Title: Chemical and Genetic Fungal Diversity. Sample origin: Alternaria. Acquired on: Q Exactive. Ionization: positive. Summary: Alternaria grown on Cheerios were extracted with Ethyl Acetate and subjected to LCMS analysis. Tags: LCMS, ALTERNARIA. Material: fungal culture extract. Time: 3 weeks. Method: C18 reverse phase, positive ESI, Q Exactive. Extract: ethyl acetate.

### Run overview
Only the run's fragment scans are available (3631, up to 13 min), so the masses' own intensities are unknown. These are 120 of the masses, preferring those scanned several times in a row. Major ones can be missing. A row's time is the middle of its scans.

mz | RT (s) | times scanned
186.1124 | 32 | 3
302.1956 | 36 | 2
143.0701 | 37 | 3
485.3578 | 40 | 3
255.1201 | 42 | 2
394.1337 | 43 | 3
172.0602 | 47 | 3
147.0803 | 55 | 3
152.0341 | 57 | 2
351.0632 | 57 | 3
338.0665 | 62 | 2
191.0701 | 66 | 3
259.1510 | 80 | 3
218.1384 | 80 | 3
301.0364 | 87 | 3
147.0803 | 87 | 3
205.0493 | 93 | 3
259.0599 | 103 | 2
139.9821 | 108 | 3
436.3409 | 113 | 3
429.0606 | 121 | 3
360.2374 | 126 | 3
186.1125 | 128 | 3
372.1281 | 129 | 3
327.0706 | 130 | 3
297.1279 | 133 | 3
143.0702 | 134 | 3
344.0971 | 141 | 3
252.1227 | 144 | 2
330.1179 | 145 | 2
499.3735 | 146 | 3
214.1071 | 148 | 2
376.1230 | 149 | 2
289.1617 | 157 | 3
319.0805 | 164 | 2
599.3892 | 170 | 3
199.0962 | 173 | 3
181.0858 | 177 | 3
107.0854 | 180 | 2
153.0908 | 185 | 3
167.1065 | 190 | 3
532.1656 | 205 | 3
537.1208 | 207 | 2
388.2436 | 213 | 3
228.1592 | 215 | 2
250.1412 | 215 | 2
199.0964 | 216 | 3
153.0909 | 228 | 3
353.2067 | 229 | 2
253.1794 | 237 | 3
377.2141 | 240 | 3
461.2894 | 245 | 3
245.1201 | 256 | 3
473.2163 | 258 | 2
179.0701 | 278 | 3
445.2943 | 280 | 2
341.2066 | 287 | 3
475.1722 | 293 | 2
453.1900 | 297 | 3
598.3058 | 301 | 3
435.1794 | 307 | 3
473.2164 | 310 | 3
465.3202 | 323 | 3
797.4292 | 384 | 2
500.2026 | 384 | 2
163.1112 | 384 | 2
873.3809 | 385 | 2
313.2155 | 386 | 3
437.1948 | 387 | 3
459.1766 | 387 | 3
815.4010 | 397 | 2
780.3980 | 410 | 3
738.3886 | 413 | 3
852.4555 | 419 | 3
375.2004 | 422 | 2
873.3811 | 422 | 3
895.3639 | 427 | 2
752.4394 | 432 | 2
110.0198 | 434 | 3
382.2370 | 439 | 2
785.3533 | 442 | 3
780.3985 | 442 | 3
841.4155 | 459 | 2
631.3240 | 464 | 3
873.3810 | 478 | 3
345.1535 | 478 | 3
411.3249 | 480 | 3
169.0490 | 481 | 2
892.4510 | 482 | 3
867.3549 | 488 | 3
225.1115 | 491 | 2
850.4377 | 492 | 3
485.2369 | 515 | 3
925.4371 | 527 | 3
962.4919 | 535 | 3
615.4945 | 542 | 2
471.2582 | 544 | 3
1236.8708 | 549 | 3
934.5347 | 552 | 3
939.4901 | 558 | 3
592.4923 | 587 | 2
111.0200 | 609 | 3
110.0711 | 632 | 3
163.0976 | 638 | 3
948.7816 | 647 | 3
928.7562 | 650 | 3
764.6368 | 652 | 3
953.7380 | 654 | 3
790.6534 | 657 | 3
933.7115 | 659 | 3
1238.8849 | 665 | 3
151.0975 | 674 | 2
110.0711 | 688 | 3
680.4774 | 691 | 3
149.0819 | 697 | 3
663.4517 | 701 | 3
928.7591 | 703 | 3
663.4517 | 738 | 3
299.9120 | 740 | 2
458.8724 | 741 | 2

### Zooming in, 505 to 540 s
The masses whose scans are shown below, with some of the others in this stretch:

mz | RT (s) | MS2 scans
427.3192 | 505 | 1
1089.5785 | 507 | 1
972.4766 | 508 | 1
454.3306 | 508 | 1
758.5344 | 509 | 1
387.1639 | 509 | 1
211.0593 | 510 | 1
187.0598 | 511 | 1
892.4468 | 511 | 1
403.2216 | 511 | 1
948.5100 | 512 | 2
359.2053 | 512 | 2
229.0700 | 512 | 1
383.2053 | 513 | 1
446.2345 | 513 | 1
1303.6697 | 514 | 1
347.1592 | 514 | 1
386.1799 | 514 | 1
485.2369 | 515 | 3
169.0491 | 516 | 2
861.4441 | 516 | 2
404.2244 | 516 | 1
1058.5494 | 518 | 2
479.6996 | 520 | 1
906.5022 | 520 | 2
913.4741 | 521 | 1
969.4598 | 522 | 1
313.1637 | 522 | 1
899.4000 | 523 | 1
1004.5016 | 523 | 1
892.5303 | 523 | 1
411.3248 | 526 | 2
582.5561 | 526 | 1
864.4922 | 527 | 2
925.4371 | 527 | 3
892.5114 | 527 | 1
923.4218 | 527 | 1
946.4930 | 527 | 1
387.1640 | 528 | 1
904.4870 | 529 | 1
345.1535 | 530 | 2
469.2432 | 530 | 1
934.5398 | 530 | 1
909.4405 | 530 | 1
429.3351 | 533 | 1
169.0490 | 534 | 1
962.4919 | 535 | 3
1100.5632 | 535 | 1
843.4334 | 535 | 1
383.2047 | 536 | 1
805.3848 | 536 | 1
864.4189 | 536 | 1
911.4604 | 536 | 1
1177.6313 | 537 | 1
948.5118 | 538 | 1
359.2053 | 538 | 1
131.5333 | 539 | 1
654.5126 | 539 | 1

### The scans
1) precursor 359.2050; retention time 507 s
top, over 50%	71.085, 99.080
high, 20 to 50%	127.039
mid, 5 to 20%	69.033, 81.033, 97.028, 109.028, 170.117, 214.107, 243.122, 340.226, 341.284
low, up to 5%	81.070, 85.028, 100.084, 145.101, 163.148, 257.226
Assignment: Best ion formula, uncertain: C18H31O7+. The call may need more than this one scan.
Peak formulas, by exact mass: 243.122 C12H19O5+ | 127.039 C6H7O3+ | 109.028 C6H5O2+ | 99.080 C6H11O+ | 97.028 C5H5O2+ | 81.033 C5H5O+ | 71.085 C5H11+ | 69.033 C4H5O+

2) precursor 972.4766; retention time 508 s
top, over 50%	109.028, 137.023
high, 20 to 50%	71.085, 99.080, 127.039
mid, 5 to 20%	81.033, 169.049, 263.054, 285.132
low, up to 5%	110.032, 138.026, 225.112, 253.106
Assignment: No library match. Formula: undetermined. By mass alone: 127.039 C6H7O3+, 109.028 C6H5O2+, 99.080 C6H11O+, 81.033 C5H5O+, 71.085 C5H11+.

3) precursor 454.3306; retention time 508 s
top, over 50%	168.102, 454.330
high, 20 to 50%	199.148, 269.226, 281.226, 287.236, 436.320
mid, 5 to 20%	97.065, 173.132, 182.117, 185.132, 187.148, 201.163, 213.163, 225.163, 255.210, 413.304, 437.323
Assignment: Composition C29H44NO3+; not identified further.
Peak formulas, by exact mass: 454.330 C29H44NO3+ (precursor) | 436.320 C29H42NO2+ | 413.304 C27H41O3+ | 287.236 C20H31O+ | 281.226 C21H29+ | 269.226 C20H29+ | 255.210 C19H27+ | 225.163 C17H21+ | 213.163 C16H21+ | 201.163 C15H21+ | 199.148 C15H19+ | 187.148 C14H19+ | 185.132 C14H17+ | 182.117 C10H16NO2+ | 173.132 C13H17+ | 168.102 C9H14NO2+ | 97.065 C6H9O+

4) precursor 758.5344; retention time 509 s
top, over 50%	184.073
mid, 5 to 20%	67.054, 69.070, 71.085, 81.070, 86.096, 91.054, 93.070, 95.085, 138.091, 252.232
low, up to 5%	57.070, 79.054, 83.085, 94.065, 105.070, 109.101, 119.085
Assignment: Best ion formula, uncertain: C41H77NO9P+. This ion alone may not settle the call.
Peak formulas, by exact mass: 252.232 C16H30NO+ | 184.073 C5H15NO4P+ | 138.091 C8H12NO+ | 109.101 C8H13+ | 95.085 C7H11+ | 94.065 C6H8N+ | 93.070 C7H9+ | 91.054 C7H7+ | 86.096 C5H12N+ | 83.085 C6H11+ | 81.070 C6H9+ | 71.085 C5H11+ | 69.070 C5H9+ | 67.054 C5H7+ | 57.070 C4H9+

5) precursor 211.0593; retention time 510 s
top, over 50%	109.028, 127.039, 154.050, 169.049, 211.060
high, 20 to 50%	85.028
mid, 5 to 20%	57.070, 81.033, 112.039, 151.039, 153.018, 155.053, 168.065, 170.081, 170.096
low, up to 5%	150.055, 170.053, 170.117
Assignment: C10H11O5+; most likely C10H10O5 as [M+H]+. No structure assigned. A better scan would help confirm this.
Peak formulas, by exact mass: 211.060 C10H11O5+ (precursor) | 169.049 C8H9O4+ | 153.018 C7H5O4+ | 151.039 C8H7O3+ | 127.039 C6H7O3+ | 109.028 C6H5O2+ | 85.028 C4H5O2+ | 81.033 C5H5O+

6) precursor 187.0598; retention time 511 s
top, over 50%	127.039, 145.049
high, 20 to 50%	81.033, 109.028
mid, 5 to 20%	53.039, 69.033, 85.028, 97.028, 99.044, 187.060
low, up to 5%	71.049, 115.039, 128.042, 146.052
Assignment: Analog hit: N-acetylglucosamine | CC(O)=NC1C(O)OC(CO)C(O)C1O | [M+H-2H2O]+ | delta +0.9840 | +O -HN. Ion formula C8H11O5+. The formula is firmer than the structure.
Peak formulas, by exact mass: 187.060 C8H11O5+ (precursor) | 145.049 C6H9O4+ | 127.039 C6H7O3+ | 109.028 C6H5O2+ | 99.044 C5H7O2+ | 97.028 C5H5O2+ | 85.028 C4H5O2+ | 81.033 C5H5O+ | 69.033 C4H5O+ | 53.039 C4H5+

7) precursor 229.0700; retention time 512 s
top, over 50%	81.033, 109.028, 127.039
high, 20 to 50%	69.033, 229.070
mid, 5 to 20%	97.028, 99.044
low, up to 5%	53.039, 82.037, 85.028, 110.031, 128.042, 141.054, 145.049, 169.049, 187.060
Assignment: Composition C10H13O6+; not identified further.
Peak formulas, by exact mass: 229.070 C10H13O6+ (precursor) | 127.039 C6H7O3+ | 109.028 C6H5O2+ | 99.044 C5H7O2+ | 97.028 C5H5O2+ | 81.033 C5H5O+ | 69.033 C4H5O+

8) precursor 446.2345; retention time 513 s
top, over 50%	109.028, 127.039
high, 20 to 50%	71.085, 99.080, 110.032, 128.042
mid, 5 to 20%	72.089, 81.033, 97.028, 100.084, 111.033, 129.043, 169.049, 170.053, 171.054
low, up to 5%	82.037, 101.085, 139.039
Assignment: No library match. Formula: undetermined. By mass alone: 169.049 C8H9O4+, 127.039 C6H7O3+, 109.028 C6H5O2+, 99.080 C6H11O+, 97.028 C5H5O2+, 81.033 C5H5O+, 71.085 C5H11+.

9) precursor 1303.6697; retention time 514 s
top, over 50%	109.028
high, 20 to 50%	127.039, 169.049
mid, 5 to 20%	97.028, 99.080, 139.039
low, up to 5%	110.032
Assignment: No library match. Formula: undetermined. By mass alone: 169.049 C8H9O4+, 139.039 C7H7O3+, 127.039 C6H7O3+, 109.028 C6H5O2+, 99.080 C6H11O+, 97.028 C5H5O2+.

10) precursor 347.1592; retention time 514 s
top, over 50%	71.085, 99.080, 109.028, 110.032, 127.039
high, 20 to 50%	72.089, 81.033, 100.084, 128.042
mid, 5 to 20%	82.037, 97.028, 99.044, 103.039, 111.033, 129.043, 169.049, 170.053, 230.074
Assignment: Best ion formula, uncertain: C18H23N2O5+.
Peak formulas, by exact mass: 169.049 C8H9O4+ | 127.039 C6H7O3+ | 109.028 C6H5O2+ | 103.039 C4H7O3+ | 99.080 C6H11O+ | 99.044 C5H7O2+ | 97.028 C5H5O2+ | 81.033 C5H5O+ | 71.085 C5H11+

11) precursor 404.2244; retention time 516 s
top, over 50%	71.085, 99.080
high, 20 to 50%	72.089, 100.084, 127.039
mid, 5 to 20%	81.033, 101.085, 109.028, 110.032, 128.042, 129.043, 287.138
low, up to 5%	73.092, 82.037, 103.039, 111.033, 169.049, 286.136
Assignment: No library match. Formula: undetermined. By mass alone: 127.039 C6H7O3+, 109.028 C6H5O2+, 99.080 C6H11O+, 81.033 C5H5O+, 71.085 C5H11+.

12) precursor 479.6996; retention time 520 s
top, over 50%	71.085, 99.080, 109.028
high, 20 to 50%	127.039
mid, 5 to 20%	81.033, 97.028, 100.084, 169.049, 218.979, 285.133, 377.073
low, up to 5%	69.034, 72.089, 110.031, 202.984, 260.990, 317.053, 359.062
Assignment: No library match. Formula: undetermined. By mass alone: 169.049 C8H9O4+, 127.039 C6H7O3+, 109.028 C6H5O2+, 99.080 C6H11O+, 97.028 C5H5O2+, 81.033 C5H5O+, 71.085 C5H11+.

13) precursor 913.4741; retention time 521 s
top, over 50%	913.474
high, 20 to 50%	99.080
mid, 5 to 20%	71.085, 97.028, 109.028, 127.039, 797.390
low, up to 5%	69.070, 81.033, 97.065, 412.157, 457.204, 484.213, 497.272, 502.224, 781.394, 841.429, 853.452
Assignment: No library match. Formula: undetermined. Precursor loses C2H4O2 to 853.452. By mass alone: 127.039 C6H7O3+, 109.028 C6H5O2+, 99.080 C6H11O+, 97.065 C6H9O+, 97.028 C5H5O2+, 81.033 C5H5O+, 71.085 C5H11+, 69.070 C5H9+.

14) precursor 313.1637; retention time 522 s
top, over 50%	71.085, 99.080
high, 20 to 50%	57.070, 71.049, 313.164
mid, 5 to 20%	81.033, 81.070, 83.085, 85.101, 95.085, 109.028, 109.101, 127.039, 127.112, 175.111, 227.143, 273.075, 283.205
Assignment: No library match. Ranked ion formulas (unconfirmed): C16H25O6+ 0.78. If C16H25O6+: fragment formulas: 175.111 C12H15O+, 127.112 C8H15O+, 127.039 C6H7O3+, 109.101 C8H13+, 109.028 C6H5O2+, 99.080 C6H11O+, 95.085 C7H11+, 85.101 C6H13+, 83.085 C6H11+, 81.070 C6H9+, 81.033 C5H5O+, 71.085 C5H11+, 71.049 C4H7O+, 57.070 C4H9+.

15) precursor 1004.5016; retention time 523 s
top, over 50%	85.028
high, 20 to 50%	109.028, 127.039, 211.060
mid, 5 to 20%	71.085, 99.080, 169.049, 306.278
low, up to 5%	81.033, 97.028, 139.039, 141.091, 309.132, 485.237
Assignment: C48H78NO21+; most likely C48H74O21 as [M+NH4]+. No structure assigned.
Peak formulas, by exact mass: 306.278 C20H36NO+ | 211.060 C10H11O5+ | 169.049 C8H9O4+ | 127.039 C6H7O3+ | 109.028 C6H5O2+ | 99.080 C6H11O+ | 85.028 C4H5O2+ | 71.085 C5H11+

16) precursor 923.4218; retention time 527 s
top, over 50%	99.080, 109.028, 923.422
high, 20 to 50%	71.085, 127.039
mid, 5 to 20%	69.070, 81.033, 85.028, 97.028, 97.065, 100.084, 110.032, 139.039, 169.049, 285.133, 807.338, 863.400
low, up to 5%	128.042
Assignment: Best ion formula, uncertain: C44H68NaO19+.
Peak formulas, by exact mass: 923.422 C44H68NaO19+ (precursor) | 863.400 C42H64NaO17+ | 807.338 C38H56NaO17+ | 285.133 C14H21O6+ | 169.049 C8H9O4+ | 139.039 C7H7O3+ | 127.039 C6H7O3+ | 109.028 C6H5O2+ | 99.080 C6H11O+ | 97.065 C6H9O+ | 97.028 C5H5O2+ | 85.028 C4H5O2+ | 81.033 C5H5O+ | 71.085 C5H11+ | 69.070 C5H9+

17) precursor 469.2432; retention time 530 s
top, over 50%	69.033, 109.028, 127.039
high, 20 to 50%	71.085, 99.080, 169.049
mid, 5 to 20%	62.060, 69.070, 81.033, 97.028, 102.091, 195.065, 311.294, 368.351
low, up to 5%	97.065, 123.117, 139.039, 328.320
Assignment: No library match. Ranked ion formulas (unconfirmed): C24H37O9+ 0.29; C25H33N4O5+ 0.14. By mass alone: 169.049 C8H9O4+, 127.039 C6H7O3+, 109.028 C6H5O2+, 102.091 C5H12NO+, 99.080 C6H11O+, 97.028 C5H5O2+, 81.033 C5H5O+, 71.085 C5H11+, 69.070 C5H9+, 69.033 C4H5O+, 62.060 C2H8NO+.

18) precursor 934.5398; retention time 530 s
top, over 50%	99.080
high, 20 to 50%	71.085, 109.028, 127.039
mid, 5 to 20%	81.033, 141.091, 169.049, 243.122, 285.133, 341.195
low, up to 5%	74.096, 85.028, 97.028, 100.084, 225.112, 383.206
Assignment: C46H80NO18+; most likely C46H76O18 as [M+NH4]+. No structure assigned.
Peak formulas, by exact mass: 341.195 C18H29O6+ | 285.133 C14H21O6+ | 243.122 C12H19O5+ | 225.112 C12H17O4+ | 169.049 C8H9O4+ | 141.091 C8H13O2+ | 127.039 C6H7O3+ | 109.028 C6H5O2+ | 99.080 C6H11O+ | 97.028 C5H5O2+ | 85.028 C4H5O2+ | 81.033 C5H5O+ | 71.085 C5H11+

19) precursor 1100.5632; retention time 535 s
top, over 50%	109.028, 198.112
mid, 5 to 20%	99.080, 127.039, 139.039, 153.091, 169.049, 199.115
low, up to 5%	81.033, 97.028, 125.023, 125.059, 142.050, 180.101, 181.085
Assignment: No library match. Formula: undetermined. By mass alone: 139.039 C7H7O3+, 127.039 C6H7O3+, 109.028 C6H5O2+, 99.080 C6H11O+.

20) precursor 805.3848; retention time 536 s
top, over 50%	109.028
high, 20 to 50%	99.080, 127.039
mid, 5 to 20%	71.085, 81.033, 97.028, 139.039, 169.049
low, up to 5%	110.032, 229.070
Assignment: Composition C38H61O18+; not identified further.
Peak formulas, by exact mass: 169.049 C8H9O4+ | 139.039 C7H7O3+ | 127.039 C6H7O3+ | 109.028 C6H5O2+ | 99.080 C6H11O+ | 97.028 C5H5O2+ | 81.033 C5H5O+ | 71.085 C5H11+

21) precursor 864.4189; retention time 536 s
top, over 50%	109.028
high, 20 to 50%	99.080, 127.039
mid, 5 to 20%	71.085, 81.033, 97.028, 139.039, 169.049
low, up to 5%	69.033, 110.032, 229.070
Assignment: Tentatively CCC(C)CC(=O)OC1C(COC(C)=O)OC(OC2(COC(C)=O)OC(COC(C)=O)C(OC(C)=O)C2OC(C)=O)C(OC(=O)CC(C)CC)C1OC(=O)CC(C)CC or a related isomer (C40H62O19, [M+NH4]+).
Peak formulas, by exact mass: 169.049 C8H9O4+ | 139.039 C7H7O3+ | 127.039 C6H7O3+ | 109.028 C6H5O2+ | 99.080 C6H11O+ | 97.028 C5H5O2+ | 81.033 C5H5O+ | 71.085 C5H11+

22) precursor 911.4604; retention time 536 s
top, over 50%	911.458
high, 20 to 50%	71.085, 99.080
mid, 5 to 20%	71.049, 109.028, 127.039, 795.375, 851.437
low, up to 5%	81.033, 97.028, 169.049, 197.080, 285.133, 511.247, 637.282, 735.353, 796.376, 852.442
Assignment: C44H72NaO18+; most likely C44H72O18 as [M+Na]+. No structure assigned.
Peak formulas, by exact mass: 911.458 C44H72NaO18+ (precursor) | 851.437 C42H68NaO16+ | 795.375 C38H60NaO16+ | 735.353 C36H56NaO14+ | 285.133 C14H21O6+ | 197.080 C10H13O4+ | 169.049 C8H9O4+ | 127.039 C6H7O3+ | 109.028 C6H5O2+ | 99.080 C6H11O+ | 97.028 C5H5O2+ | 81.033 C5H5O+ | 71.085 C5H11+ | 71.049 C4H7O+

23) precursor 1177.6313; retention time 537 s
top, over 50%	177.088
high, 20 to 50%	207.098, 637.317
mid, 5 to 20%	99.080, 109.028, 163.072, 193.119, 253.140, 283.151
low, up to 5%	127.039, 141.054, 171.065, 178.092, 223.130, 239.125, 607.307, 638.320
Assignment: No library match. Formula: undetermined. By mass alone: 109.028 C6H5O2+, 99.080 C6H11O+.

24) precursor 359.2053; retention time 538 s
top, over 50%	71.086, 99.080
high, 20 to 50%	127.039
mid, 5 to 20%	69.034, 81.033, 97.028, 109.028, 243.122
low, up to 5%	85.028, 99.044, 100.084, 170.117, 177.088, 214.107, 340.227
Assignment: Formula only (level 4): ion C18H31O7+; adduct uncertain.
Peak formulas, by exact mass: 243.122 C12H19O5+ | 127.039 C6H7O3+ | 109.028 C6H5O2+ | 99.080 C6H11O+ | 97.028 C5H5O2+ | 81.033 C5H5O+ | 71.086 C5H11+ | 69.034 C4H5O+

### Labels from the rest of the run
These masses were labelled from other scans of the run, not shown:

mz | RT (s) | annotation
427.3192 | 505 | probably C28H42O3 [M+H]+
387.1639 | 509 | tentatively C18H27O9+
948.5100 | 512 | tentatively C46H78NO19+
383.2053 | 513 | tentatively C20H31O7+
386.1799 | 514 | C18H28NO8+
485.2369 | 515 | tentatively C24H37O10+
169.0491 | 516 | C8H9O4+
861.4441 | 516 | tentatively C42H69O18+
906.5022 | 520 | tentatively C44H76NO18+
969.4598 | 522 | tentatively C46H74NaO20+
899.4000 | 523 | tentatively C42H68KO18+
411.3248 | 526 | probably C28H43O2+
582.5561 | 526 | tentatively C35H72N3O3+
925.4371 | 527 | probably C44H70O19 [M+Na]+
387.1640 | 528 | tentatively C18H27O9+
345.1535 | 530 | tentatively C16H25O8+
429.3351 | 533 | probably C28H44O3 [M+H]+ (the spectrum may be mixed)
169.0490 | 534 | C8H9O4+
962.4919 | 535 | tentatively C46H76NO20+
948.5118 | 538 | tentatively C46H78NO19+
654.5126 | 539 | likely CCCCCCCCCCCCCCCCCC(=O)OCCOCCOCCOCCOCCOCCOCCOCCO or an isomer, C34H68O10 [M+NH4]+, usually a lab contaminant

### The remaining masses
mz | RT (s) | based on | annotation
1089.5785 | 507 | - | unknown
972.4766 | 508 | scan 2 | unknown
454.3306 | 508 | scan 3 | C29H44NO3+
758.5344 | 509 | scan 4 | tentatively C41H77NO9P+
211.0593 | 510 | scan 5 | probably C10H10O5 [M+H]+
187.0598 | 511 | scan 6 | C8H11O5+
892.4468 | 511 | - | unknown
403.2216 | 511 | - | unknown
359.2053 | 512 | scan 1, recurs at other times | tentatively C18H31O7+ (perhaps background, or a peak's tail)
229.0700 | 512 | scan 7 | C10H13O6+
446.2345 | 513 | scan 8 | unknown
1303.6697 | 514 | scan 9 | unknown
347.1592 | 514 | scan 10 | tentatively C18H23N2O5+
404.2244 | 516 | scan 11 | unknown
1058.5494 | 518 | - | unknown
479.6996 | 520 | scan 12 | unknown
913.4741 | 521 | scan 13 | unknown
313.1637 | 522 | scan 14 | unknown
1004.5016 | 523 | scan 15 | probably C48H74O21 [M+NH4]+
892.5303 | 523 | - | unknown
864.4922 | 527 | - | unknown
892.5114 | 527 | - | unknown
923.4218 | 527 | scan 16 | tentatively C44H68NaO19+
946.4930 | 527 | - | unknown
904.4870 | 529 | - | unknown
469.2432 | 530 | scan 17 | unknown
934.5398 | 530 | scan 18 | probably C46H76O18 [M+NH4]+
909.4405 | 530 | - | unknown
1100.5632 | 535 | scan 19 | unknown
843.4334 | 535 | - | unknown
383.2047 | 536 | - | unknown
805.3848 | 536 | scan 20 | C38H61O18+
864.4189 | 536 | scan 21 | tentatively CCC(C)CC(=O)OC1C(COC(C)=O)OC(OC2(COC(C)=O)OC(COC(C)=O)C(OC(C)=O)C2OC(C)=O)C(OC(=O)CC(C)CC)C1OC(=O)CC(C)CC or an isomer, C40H62O19 [M+NH4]+
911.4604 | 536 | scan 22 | probably C44H72O18 [M+Na]+
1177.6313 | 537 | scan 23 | unknown
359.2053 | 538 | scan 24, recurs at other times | C18H31O7+ (perhaps background, or a peak's tail)
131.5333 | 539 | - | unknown